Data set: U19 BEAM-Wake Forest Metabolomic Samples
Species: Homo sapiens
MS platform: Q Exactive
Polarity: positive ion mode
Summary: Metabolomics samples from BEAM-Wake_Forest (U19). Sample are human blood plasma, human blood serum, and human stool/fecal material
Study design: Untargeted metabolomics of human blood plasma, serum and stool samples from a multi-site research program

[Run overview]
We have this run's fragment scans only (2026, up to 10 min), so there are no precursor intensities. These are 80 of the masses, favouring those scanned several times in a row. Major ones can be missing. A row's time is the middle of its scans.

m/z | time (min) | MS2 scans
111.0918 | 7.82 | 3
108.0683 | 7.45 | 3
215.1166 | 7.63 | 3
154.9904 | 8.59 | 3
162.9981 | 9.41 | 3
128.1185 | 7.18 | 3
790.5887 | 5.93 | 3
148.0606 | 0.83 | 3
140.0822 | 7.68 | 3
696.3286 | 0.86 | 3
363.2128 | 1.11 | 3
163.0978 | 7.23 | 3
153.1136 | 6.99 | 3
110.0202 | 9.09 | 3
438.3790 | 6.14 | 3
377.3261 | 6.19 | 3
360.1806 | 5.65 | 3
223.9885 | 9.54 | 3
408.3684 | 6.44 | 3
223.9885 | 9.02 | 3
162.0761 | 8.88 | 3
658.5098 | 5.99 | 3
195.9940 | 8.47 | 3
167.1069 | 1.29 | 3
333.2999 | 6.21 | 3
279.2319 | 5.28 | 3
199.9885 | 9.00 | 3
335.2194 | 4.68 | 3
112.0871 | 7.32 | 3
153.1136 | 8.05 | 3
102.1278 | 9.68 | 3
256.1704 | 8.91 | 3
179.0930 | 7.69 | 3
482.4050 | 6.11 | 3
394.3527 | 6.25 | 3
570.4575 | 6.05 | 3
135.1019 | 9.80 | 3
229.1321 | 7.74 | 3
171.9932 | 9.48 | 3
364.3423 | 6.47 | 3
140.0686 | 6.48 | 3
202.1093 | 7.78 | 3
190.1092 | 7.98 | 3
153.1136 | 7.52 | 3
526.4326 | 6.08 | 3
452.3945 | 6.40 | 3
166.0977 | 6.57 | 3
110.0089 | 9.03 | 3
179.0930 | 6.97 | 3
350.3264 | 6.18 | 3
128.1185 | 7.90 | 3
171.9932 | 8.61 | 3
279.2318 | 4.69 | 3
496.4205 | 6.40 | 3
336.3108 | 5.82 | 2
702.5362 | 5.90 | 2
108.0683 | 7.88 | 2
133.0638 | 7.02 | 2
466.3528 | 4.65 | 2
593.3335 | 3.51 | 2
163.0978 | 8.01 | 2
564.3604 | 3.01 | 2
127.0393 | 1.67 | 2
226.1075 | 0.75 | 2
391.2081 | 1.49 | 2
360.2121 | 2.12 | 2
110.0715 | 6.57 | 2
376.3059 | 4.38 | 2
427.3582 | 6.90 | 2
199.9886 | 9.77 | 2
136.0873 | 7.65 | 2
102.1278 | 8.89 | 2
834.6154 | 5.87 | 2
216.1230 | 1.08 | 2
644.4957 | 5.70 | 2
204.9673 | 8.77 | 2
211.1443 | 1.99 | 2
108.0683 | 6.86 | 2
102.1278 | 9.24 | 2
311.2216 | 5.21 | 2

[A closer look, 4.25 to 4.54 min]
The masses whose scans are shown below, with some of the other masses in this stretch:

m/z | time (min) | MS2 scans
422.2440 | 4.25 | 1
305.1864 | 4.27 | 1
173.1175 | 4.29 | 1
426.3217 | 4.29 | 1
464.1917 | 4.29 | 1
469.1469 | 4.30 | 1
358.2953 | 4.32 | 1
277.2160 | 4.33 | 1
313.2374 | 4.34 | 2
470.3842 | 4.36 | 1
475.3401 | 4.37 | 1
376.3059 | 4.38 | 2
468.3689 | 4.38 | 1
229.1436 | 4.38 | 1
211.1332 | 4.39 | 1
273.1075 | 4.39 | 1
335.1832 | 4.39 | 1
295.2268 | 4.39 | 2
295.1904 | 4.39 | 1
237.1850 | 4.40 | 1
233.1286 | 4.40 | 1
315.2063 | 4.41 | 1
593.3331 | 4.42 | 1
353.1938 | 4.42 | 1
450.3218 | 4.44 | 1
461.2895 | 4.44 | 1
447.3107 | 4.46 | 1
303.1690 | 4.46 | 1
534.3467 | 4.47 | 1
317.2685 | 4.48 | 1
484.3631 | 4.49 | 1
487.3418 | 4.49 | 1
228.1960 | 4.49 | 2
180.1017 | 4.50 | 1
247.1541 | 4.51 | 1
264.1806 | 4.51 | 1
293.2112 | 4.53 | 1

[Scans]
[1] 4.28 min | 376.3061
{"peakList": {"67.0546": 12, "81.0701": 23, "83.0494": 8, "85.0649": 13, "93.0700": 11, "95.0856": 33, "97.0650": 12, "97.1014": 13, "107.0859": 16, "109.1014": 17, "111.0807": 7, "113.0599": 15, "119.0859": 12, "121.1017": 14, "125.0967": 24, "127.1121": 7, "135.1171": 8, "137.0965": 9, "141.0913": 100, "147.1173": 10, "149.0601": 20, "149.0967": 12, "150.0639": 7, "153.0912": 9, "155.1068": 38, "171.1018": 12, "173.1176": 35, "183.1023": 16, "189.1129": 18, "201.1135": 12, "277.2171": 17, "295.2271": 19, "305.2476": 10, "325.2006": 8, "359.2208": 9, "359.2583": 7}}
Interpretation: Ion C20H42NO5+, likely [M+NH4]+ of C20H38O5; structure open. (p = 0.92).
Assigned peaks:
  305.2476 C20H33O2+
  295.2271 C18H31O3+
  277.2171 C18H29O2+
  189.1129 C9H17O4+
  183.1023 C10H15O3+
  173.1176 C9H17O3+
  171.1018 C9H15O3+
  155.1068 C9H15O2+
  153.0912 C9H13O2+
  149.0967 C10H13O+
  149.0601 C9H9O2+
  147.1173 C11H15+
  141.0913 C8H13O2+
  137.0965 C9H13O+
  135.1171 C10H15+
  127.1121 C8H15O+
  125.0967 C8H13O+
  121.1017 C9H13+
  119.0859 C9H11+
  113.0599 C6H9O2+
  111.0807 C7H11O+
  109.1014 C8H13+
  107.0859 C8H11+
  97.1014 C7H13+
  97.0650 C6H9O+
  95.0856 C7H11+
  93.0700 C7H9+
  85.0649 C5H9O+
  83.0494 C5H7O+
  81.0701 C6H9+
  67.0546 C5H7+

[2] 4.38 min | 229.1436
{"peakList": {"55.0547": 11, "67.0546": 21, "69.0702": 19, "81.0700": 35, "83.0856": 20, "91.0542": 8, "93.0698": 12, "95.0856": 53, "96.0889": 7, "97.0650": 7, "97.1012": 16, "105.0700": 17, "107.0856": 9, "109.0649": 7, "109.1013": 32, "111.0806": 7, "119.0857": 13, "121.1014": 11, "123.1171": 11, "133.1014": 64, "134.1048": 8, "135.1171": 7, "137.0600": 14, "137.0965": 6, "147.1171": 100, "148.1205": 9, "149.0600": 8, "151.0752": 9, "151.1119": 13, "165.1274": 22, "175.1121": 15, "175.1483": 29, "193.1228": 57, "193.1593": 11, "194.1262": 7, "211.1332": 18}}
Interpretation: A weak lead: FA 12:2;O2, C12H20O4, [M+H]+. (p = 0.68).
Assigned peaks:
  211.1332 C12H19O3+ (loss of H2O)
  193.1228 C12H17O2+ (loss of 2 H2O)
  175.1121 C12H15O+ (loss of 3 H2O)
  165.1274 C11H17O+ (loss of CH2O2 + H2O)
  151.1119 C10H15O+ (loss of C2H6O3)
  151.0752 C9H11O2+
  149.0600 C9H9O2+
  147.1171 C11H15+
  137.0965 C9H13O+ (loss of C3H8O3)
  135.1171 C10H15+ (loss of C2H6O4)
  133.1014 C10H13+
  123.1171 C9H15+
  121.1014 C9H13+
  119.0857 C9H11+
  111.0806 C7H11O+
  109.1013 C8H13+
  109.0649 C7H9O+
  107.0856 C8H11+
  105.0700 C8H9+
  97.1012 C7H13+
  97.0650 C6H9O+
  95.0856 C7H11+
  93.0698 C7H9+
  91.0542 C7H7+
  83.0856 C6H11+
  81.0700 C6H9+
  69.0702 C5H9+
  67.0546 C5H7+
  55.0547 C4H7+

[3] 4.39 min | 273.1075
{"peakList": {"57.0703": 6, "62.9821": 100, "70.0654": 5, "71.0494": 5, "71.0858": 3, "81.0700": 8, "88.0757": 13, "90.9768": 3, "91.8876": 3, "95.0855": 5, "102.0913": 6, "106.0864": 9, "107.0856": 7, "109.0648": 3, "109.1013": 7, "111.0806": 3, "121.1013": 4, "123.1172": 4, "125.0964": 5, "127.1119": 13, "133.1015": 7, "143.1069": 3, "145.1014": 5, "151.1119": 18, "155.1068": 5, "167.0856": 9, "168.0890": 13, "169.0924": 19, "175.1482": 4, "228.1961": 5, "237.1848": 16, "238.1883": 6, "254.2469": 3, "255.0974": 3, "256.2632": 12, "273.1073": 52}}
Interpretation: Appears at about the same time as scan 2, and together they fit one molecule, C12H20O4, as [M+H]+ there and [M+2Na-H]+ here. Going by this scan only: By mass alone: 145.1014 C11H13+, 133.1015 C10H13+, 107.0856 C8H11+, 106.0864 C4H12NO2+, 102.0913 C5H12NO+, 88.0757 C4H10NO+, 81.0700 C6H9+, 71.0494 C4H7O+, 70.0654 C4H8N+, 57.0703 C4H9+.

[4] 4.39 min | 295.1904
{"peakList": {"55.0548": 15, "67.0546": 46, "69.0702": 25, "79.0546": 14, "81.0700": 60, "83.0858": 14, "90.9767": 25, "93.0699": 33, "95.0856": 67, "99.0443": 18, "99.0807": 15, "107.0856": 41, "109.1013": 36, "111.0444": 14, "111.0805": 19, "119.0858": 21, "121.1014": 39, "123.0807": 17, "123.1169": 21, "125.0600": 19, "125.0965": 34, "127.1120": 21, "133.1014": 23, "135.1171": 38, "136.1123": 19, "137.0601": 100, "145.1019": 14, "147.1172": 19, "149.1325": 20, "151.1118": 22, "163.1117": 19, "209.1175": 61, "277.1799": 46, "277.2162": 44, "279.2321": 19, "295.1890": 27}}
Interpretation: Composition C17H27O4+; not identified further. Possibly formed in the source. (p = 0.99).
Assigned peaks:
  295.1890 C17H27O4+ (precursor)
  277.1799 C17H25O3+ (loss of H2O)
  209.1175 C12H17O3+ (loss of C5H10O)
  163.1117 C11H15O+
  151.1118 C10H15O+
  149.1325 C11H17+
  147.1172 C11H15+
  145.1019 C11H13+
  137.0601 C8H9O2+
  135.1171 C10H15+
  133.1014 C10H13+
  127.1120 C8H15O+
  125.0965 C8H13O+
  125.0600 C7H9O2+
  123.1169 C9H15+
  123.0807 C8H11O+
  121.1014 C9H13+
  119.0858 C9H11+
  111.0805 C7H11O+
  111.0444 C6H7O2+
  109.1013 C8H13+
  107.0856 C8H11+
  99.0807 C6H11O+
  99.0443 C5H7O2+
  95.0856 C7H11+
  93.0699 C7H9+
  83.0858 C6H11+
  81.0700 C6H9+
  79.0546 C6H7+
  69.0702 C5H9+
  67.0546 C5H7+
  55.0548 C4H7+

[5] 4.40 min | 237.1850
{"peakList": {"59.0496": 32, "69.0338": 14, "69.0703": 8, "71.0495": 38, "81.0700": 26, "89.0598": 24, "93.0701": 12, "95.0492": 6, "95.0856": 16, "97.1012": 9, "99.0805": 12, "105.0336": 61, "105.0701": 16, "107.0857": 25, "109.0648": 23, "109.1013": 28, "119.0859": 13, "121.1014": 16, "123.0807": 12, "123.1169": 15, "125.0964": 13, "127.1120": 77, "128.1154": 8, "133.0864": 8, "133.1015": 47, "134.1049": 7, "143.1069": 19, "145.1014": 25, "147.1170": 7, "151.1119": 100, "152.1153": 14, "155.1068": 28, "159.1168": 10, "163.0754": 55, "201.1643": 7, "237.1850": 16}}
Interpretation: Composition C15H25O2+; not identified further. (p = 1.00).
Assigned peaks:
  237.1850 C15H25O2+ (precursor)
  201.1643 C15H21+ (loss of 2 H2O)
  159.1168 C12H15+
  155.1068 C9H15O2+ (loss of C6H10)
  151.1119 C10H15O+ (loss of C5H10O)
  147.1170 C11H15+ (loss of C4H10O2)
  143.1069 C8H15O2+ (loss of C7H10)
  133.1015 C10H13+
  127.1120 C8H15O+
  125.0964 C8H13O+
  123.1169 C9H15+
  123.0807 C8H11O+
  121.1014 C9H13+
  119.0859 C9H11+
  109.1013 C8H13+
  109.0648 C7H9O+
  107.0857 C8H11+
  105.0701 C8H9+
  105.0336 C7H5O+
  99.0805 C6H11O+
  97.1012 C7H13+
  95.0856 C7H11+
  95.0492 C6H7O+
  93.0701 C7H9+
  81.0700 C6H9+
  71.0495 C4H7O+
  69.0703 C5H9+
  69.0338 C4H5O+
  59.0496 C3H7O+

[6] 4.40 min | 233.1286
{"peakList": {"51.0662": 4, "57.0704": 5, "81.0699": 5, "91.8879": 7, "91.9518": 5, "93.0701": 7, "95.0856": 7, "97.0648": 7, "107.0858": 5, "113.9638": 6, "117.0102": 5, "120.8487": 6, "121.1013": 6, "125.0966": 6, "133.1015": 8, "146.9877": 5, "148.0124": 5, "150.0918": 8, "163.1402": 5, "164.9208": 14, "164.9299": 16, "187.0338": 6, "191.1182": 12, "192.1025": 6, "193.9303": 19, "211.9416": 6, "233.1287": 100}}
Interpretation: Tentative composition C13H17N2O2+.

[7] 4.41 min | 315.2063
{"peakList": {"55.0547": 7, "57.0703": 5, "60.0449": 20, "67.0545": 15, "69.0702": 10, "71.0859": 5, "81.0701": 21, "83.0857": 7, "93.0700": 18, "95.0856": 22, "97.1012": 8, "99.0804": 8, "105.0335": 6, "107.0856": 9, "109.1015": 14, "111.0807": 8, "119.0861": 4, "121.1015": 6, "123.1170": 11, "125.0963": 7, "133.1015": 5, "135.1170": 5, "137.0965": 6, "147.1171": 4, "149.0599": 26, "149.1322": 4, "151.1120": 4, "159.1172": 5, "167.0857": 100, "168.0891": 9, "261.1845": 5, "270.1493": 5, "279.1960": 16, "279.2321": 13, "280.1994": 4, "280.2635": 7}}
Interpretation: By mass alone: 137.0965 C9H13O+, 133.1015 C10H13+, 125.0963 C8H13O+, 123.1170 C9H15+, 121.1015 C9H13+, 111.0807 C7H11O+, 109.1015 C8H13+, 107.0856 C8H11+, 99.0804 C6H11O+, 97.1012 C7H13+, 95.0856 C7H11+, 93.0700 C7H9+, 83.0857 C6H11+, 81.0701 C6H9+, 69.0702 C5H9+, 67.0545 C5H7+, 60.0449 C2H6NO+, 57.0703 C4H9+, 55.0547 C4H7+. Ranked ion formulas (unconfirmed): C19H27N2O2+ 0.24.

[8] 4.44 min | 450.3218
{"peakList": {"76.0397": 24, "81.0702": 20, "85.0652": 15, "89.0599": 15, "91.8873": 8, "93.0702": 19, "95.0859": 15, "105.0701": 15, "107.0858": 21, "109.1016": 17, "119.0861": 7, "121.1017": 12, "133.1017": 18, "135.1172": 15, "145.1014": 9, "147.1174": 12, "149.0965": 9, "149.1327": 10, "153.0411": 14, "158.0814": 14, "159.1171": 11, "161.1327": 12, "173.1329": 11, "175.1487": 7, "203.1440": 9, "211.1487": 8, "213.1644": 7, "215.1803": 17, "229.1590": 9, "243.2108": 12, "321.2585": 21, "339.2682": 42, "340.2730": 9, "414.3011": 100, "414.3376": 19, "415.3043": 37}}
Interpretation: [M+H]+ of C26H43NO5: Glycoursodeoxycholic acid, CC(CCC(=O)NCC(=O)O)C1CCC2C3C(O)CC4CC(O)CCC4(C)C3CCC12C, or an isomer much like it. (p = 0.96).
Candidates for C26H43NO5 [M+H]+, with the chance of each:
  Glycoursodeoxycholic acid, CC(CCC(=O)NCC(=O)O)C1CCC2C3C(O)CC4CC(O)CCC4(C)C3CCC12C 0.38
  glycodeoxycholic acid, CC(CCC(=O)NCC(=O)O)C1CCC2C3CCC4CC(O)CCC4(C)C3CC(O)C12C 0.06
  Glycohyodeoxycholic acid, CC(CCC(=O)NCC(=O)O)C1CCC2C3CC(O)C4CC(O)CCC4(C)C3CCC12C 0.05
  none of these 0.51
Assigned peaks:
  414.3011 C26H40NO3+ (loss of 2 H2O)
  339.2682 C24H35O+
  321.2585 C24H33+
  243.2108 C18H27+
  229.1590 C16H21O+
  215.1803 C16H23+
  213.1644 C16H21+
  211.1487 C16H19+
  203.1440 C14H19O+
  175.1487 C13H19+
  173.1329 C13H17+
  161.1327 C12H17+
  159.1171 C12H15+
  158.0814 C7H12NO3+
  149.1327 C11H17+
  149.0965 C10H13O+
  147.1174 C11H15+
  145.1014 C11H13+
  135.1172 C10H15+
  133.1017 C10H13+
  121.1017 C9H13+
  119.0861 C9H11+
  109.1016 C8H13+
  107.0858 C8H11+
  105.0701 C8H9+
  95.0859 C7H11+
  93.0702 C7H9+
  85.0652 C5H9O+
  81.0702 C6H9+
  76.0397 C2H6NO2+

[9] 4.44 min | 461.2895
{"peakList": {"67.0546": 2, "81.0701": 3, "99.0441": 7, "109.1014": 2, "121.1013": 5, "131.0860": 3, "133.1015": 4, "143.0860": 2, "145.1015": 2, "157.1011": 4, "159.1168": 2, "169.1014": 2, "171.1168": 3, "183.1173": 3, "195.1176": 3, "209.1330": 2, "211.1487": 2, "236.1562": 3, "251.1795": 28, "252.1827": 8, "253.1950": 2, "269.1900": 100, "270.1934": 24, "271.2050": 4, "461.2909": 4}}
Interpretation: Ion C27H41O6+, likely [M+H]+ of C27H40O6; structure open. (p = 0.88). Likely class: Steroids and steroid derivatives.
Assigned peaks:
  461.2909 C27H41O6+ (precursor)
  269.1900 C19H25O+
  251.1795 C19H23+
  133.1015 C10H13+
  121.1013 C9H13+
  99.0441 C5H7O2+

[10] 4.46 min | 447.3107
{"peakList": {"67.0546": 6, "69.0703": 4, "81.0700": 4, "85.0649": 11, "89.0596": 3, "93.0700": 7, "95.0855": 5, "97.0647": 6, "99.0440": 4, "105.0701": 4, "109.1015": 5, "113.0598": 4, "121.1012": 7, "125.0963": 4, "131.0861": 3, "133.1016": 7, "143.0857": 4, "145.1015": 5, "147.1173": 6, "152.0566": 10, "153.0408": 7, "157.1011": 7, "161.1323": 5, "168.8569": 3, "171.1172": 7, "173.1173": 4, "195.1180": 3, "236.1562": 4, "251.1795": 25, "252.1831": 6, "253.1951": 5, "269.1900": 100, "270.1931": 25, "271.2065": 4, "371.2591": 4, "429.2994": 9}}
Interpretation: Composition C27H43O5+; not identified further. (p = 0.94).
Assigned peaks:
  429.2994 C27H41O4+ (loss of H2O)
  371.2591 C24H35O3+ (loss of C3H8O2)
  269.1900 C19H25O+
  253.1951 C19H25+
  171.1172 C13H15+
  161.1323 C12H17+
  157.1011 C12H13+
  147.1173 C11H15+
  145.1015 C11H13+
  143.0857 C11H11+
  133.1016 C10H13+
  125.0963 C8H13O+
  121.1012 C9H13+
  113.0598 C6H9O2+
  109.1015 C8H13+
  105.0701 C8H9+
  99.0440 C5H7O2+
  97.0647 C6H9O+
  95.0855 C7H11+
  93.0700 C7H9+
  85.0649 C5H9O+
  69.0703 C5H9+
  67.0546 C5H7+

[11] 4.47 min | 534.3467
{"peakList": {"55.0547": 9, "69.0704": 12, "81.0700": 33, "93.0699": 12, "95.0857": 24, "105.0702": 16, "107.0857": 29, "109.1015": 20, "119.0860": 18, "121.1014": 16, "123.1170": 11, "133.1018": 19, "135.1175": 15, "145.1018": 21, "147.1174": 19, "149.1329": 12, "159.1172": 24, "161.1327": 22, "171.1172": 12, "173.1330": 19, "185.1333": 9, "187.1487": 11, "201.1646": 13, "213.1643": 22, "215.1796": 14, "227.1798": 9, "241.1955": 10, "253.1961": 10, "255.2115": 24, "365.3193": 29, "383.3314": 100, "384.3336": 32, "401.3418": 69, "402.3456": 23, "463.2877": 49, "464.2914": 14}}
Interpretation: Ion C27H52NO7S+, likely [M+NH4]+ of C27H48O7S; structure open. (p = 0.96). Likely class: Steroids and steroid derivatives.
Candidates for C27H48O7S [M+NH4]+, with the chance of each:
  CC(CCCC(C)C1CCC2C3C(O)CC4CC(O)CCC4(C)C3CC(O)C12C)COS(=O)(=O)O (in silico) 0.13
  none of these 0.87
Assigned peaks:
  463.2877 C27H43O4S+
  255.2115 C19H27+
  253.1961 C19H25+
  241.1955 C18H25+
  227.1798 C17H23+
  215.1796 C16H23+
  213.1643 C16H21+
  201.1646 C15H21+
  187.1487 C14H19+
  185.1333 C14H17+
  173.1330 C13H17+
  171.1172 C13H15+
  161.1327 C12H17+
  159.1172 C12H15+
  149.1329 C11H17+
  147.1174 C11H15+
  145.1018 C11H13+
  135.1175 C10H15+
  133.1018 C10H13+
  123.1170 C9H15+
  121.1014 C9H13+
  119.0860 C9H11+
  109.1015 C8H13+
  107.0857 C8H11+
  105.0702 C8H9+
  95.0857 C7H11+
  93.0699 C7H9+
  81.0700 C6H9+
  69.0704 C5H9+
  55.0547 C4H7+

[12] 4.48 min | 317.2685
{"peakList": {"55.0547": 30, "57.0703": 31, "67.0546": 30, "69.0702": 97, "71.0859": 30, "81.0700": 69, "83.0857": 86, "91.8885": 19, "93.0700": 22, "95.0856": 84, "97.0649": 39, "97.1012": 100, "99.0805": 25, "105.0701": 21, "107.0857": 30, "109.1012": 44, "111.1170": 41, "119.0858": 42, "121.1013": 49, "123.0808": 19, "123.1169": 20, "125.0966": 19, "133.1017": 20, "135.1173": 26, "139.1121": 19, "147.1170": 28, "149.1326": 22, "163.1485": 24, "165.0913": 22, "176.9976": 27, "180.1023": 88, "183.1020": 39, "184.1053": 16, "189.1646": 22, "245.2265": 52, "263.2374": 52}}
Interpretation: [M+H]+ of C18H36O4; probably 9,10-Dihydroxystearic acid, CCCCCCCCC(O)C(O)CCCCCCCC(=O)O or a near isomer. (p = 0.81).
Assigned peaks:
  263.2374 C18H31O+ (loss of 3 H2O)
  245.2265 C18H29+
  163.1485 C12H19+
  149.1326 C11H17+
  147.1170 C11H15+
  139.1121 C9H15O+
  135.1173 C10H15+
  133.1017 C10H13+
  125.0966 C8H13O+
  123.1169 C9H15+
  123.0808 C8H11O+
  121.1013 C9H13+
  119.0858 C9H11+
  111.1170 C8H15+
  109.1012 C8H13+
  107.0857 C8H11+
  105.0701 C8H9+
  99.0805 C6H11O+
  97.1012 C7H13+
  97.0649 C6H9O+
  95.0856 C7H11+
  93.0700 C7H9+
  83.0857 C6H11+
  81.0700 C6H9+
  71.0859 C5H11+
  69.0702 C5H9+
  67.0546 C5H7+
  57.0703 C4H9+
  55.0547 C4H7+

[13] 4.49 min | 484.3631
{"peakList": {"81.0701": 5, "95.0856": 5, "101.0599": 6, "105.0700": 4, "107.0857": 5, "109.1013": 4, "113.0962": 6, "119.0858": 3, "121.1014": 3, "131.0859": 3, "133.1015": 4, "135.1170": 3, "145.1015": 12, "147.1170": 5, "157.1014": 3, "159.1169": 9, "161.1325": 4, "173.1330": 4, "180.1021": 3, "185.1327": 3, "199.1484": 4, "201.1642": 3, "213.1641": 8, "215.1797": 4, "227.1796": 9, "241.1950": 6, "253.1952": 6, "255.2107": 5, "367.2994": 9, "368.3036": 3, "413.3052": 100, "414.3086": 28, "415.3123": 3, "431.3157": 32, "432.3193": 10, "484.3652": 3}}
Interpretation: Level 3: related to the [M+NH4]+ ion of trihydroxycholestanoic acid, CC(CCCC(C)C1CCC2C3C(O)CC4CC(O)CCC4(C)C3CC(O)C12C)C(=O)O, with +O (+15.9949 Da). Formula C27H46O6, [M+NH4]+. Reads as an extra oxygen (hydroxylated or oxidized form). The formula is firmer than the structure.
Assigned peaks:
  484.3652 C27H50NO6+ (precursor)
  431.3157 C27H43O4+ (loss of 2 H2O + NH3)
  413.3052 C27H41O3+
  255.2107 C19H27+
  253.1952 C19H25+
  241.1950 C18H25+
  227.1796 C17H23+
  215.1797 C16H23+
  213.1641 C16H21+
  201.1642 C15H21+
  199.1484 C15H19+
  185.1327 C14H17+
  173.1330 C13H17+
  161.1325 C12H17+
  159.1169 C12H15+
  157.1014 C12H13+
  147.1170 C11H15+
  145.1015 C11H13+
  135.1170 C10H15+
  133.1015 C10H13+
  131.0859 C10H11+
  121.1014 C9H13+
  119.0858 C9H11+
  113.0962 C7H13O+
  109.1013 C8H13+
  107.0857 C8H11+
  105.0700 C8H9+
  95.0856 C7H11+
  81.0701 C6H9+

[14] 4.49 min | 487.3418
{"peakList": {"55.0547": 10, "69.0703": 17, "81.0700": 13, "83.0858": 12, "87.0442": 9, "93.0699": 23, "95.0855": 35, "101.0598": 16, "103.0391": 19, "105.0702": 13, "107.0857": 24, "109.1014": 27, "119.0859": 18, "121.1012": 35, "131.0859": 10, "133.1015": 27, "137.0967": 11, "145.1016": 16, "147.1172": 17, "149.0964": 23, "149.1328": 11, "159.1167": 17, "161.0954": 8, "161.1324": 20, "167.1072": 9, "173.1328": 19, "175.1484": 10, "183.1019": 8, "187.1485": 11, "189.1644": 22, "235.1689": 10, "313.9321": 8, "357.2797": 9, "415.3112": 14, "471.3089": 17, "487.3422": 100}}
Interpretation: Ion C30H47O5+, likely [M+H]+ of C30H46O5; structure open. (p = 0.71).
Candidates for C30H46O5 [M+H]+, with the chance of each:
  CC1(C(=O)O)CCC2(C)CCC3(C)C(=CC(=O)C4C5(C)CC(O)C(O)C(C)(C)C5CCC43C)C2C1 0.06
  CC1(C(=O)O)CCC2(C)CCC3(C)C(=CC(=O)C4C5(C)CCC(O)(O)C(C)(C)C5CCC43C)C2C1 0.05
  none of these 0.89
Assigned peaks:
  487.3422 C30H47O5+ (precursor)
  357.2797 C24H37O2+
  235.1689 C15H23O2+
  189.1644 C14H21+
  187.1485 C14H19+
  183.1019 C10H15O3+
  175.1484 C13H19+
  173.1328 C13H17+
  167.1072 C10H15O2+
  161.1324 C12H17+
  161.0954 C11H13O+
  159.1167 C12H15+
  149.1328 C11H17+
  149.0964 C10H13O+
  147.1172 C11H15+
  145.1016 C11H13+
  137.0967 C9H13O+
  133.1015 C10H13+
  131.0859 C10H11+
  121.1012 C9H13+
  119.0859 C9H11+
  109.1014 C8H13+
  107.0857 C8H11+
  105.0702 C8H9+
  103.0391 C4H7O3+
  101.0598 C5H9O2+
  95.0855 C7H11+
  93.0699 C7H9+
  87.0442 C4H7O2+
  83.0858 C6H11+
  81.0700 C6H9+
  69.0703 C5H9+
  55.0547 C4H7+

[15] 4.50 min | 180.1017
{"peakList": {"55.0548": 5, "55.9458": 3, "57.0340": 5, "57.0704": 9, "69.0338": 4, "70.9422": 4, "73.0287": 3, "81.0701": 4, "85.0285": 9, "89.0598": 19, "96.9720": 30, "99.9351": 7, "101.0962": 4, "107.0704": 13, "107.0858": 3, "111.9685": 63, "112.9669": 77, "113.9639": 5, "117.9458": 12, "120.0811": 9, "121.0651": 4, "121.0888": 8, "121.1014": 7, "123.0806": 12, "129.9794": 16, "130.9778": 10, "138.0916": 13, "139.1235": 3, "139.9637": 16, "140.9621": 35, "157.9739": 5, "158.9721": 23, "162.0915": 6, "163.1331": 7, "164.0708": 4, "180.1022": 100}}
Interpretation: Ion C10H14NO2+, likely [M+H]+ of C10H13NO2; structure open. Some main peaks are unassigned, so the spectrum may be mixed.

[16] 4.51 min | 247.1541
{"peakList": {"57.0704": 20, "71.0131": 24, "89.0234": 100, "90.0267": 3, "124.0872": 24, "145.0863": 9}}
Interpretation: [M+H]+ of C12H22O5; best candidate, uncertain: dibutyl (s)-malate, CCCCOC(=O)CC(O)C(=O)OCCCC. (p = 0.67). Likely class: Hydroxy acids and derivatives.
Candidates for C12H22O5 [M+H]+, with the chance of each:
  dibutyl (s)-malate, CCCCOC(=O)CC(O)C(=O)OCCCC 0.67
  none of these 0.33
Assigned peaks:
  145.0863 C7H13O3+
  89.0234 C3H5O3+
  71.0131 C3H3O2+
  57.0704 C4H9+

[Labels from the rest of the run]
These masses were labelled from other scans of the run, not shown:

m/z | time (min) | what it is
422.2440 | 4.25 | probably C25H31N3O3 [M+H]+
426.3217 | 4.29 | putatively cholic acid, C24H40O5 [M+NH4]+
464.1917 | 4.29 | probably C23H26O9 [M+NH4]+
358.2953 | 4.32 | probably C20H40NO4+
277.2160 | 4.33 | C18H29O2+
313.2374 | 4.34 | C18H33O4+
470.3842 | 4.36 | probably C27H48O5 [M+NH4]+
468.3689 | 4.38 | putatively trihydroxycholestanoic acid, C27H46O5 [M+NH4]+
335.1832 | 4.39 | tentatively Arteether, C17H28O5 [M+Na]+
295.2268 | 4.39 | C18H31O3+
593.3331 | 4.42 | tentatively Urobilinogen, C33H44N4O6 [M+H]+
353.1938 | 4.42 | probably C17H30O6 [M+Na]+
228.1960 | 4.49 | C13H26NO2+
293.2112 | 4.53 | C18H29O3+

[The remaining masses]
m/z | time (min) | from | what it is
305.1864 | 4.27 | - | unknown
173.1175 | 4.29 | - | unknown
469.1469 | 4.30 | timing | probably [M+Na]+ of the molecule that gives 464.1917 (C23H26O9)
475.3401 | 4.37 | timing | probably [M+Na]+ of the molecule that gives 470.3842 (C27H48O5)
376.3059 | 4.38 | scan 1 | probably C20H38O5 [M+NH4]+
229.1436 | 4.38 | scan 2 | tentatively FA 12:2;O2, C12H20O4 [M+H]+
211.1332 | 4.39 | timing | probably [M+H-H2O]+ of the molecule that gives 229.1436 (tentatively FA 12:2;O2)
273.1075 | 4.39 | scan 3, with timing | probably [M+2Na-H]+ of the molecule that gives 229.1436 (tentatively FA 12:2;O2)
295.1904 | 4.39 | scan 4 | C17H27O4+
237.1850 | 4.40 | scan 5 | C15H25O2+
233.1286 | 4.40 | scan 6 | tentatively C13H17N2O2+
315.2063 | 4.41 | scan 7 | unknown
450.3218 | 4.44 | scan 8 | Glycoursodeoxycholic acid or an isomer, C26H43NO5 [M+H]+
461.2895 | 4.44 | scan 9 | probably C27H40O6 [M+H]+
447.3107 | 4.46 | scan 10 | C27H43O5+
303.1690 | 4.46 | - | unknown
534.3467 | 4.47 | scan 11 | probably C27H48O7S [M+NH4]+
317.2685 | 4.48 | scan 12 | likely 9,10-Dihydroxystearic acid or an isomer, C18H36O4 [M+H]+
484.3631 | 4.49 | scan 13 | probably C27H46O6 [M+NH4]+
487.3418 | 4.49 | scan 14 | probably C30H46O5 [M+H]+
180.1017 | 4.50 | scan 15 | probably C10H13NO2 [M+H]+ (the spectrum may be mixed)
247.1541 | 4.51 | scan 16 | tentatively dibutyl (s)-malate, C12H22O5 [M+H]+, usually a lab contaminant
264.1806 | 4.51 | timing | probably [M+NH4]+ of the molecule that gives 247.1541 (tentatively dibutyl (s)-malate), usually a lab contaminant

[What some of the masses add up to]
- At 4.29 min, 2 masses probably come from one molecule, C23H26O9: 464.1917 [M+NH4]+ and 469.1469 [M+Na]+.
- At 4.36 min, 2 masses probably come from one molecule, C27H48O5: 470.3842 [M+NH4]+ and 475.3401 [M+Na]+.
- At 4.38 min, 3 masses probably come from one molecule, tentatively FA 12:2;O2 (C12H20O4): 229.1436 [M+H]+, 211.1332 [M+H-H2O]+ and 273.1075 [M+2Na-H]+.
- At 4.51 min, 2 masses probably come from one molecule, tentatively dibutyl (s)-malate (C12H22O5), usually a lab contaminant: 247.1541 [M+H]+ and 264.1806 [M+NH4]+.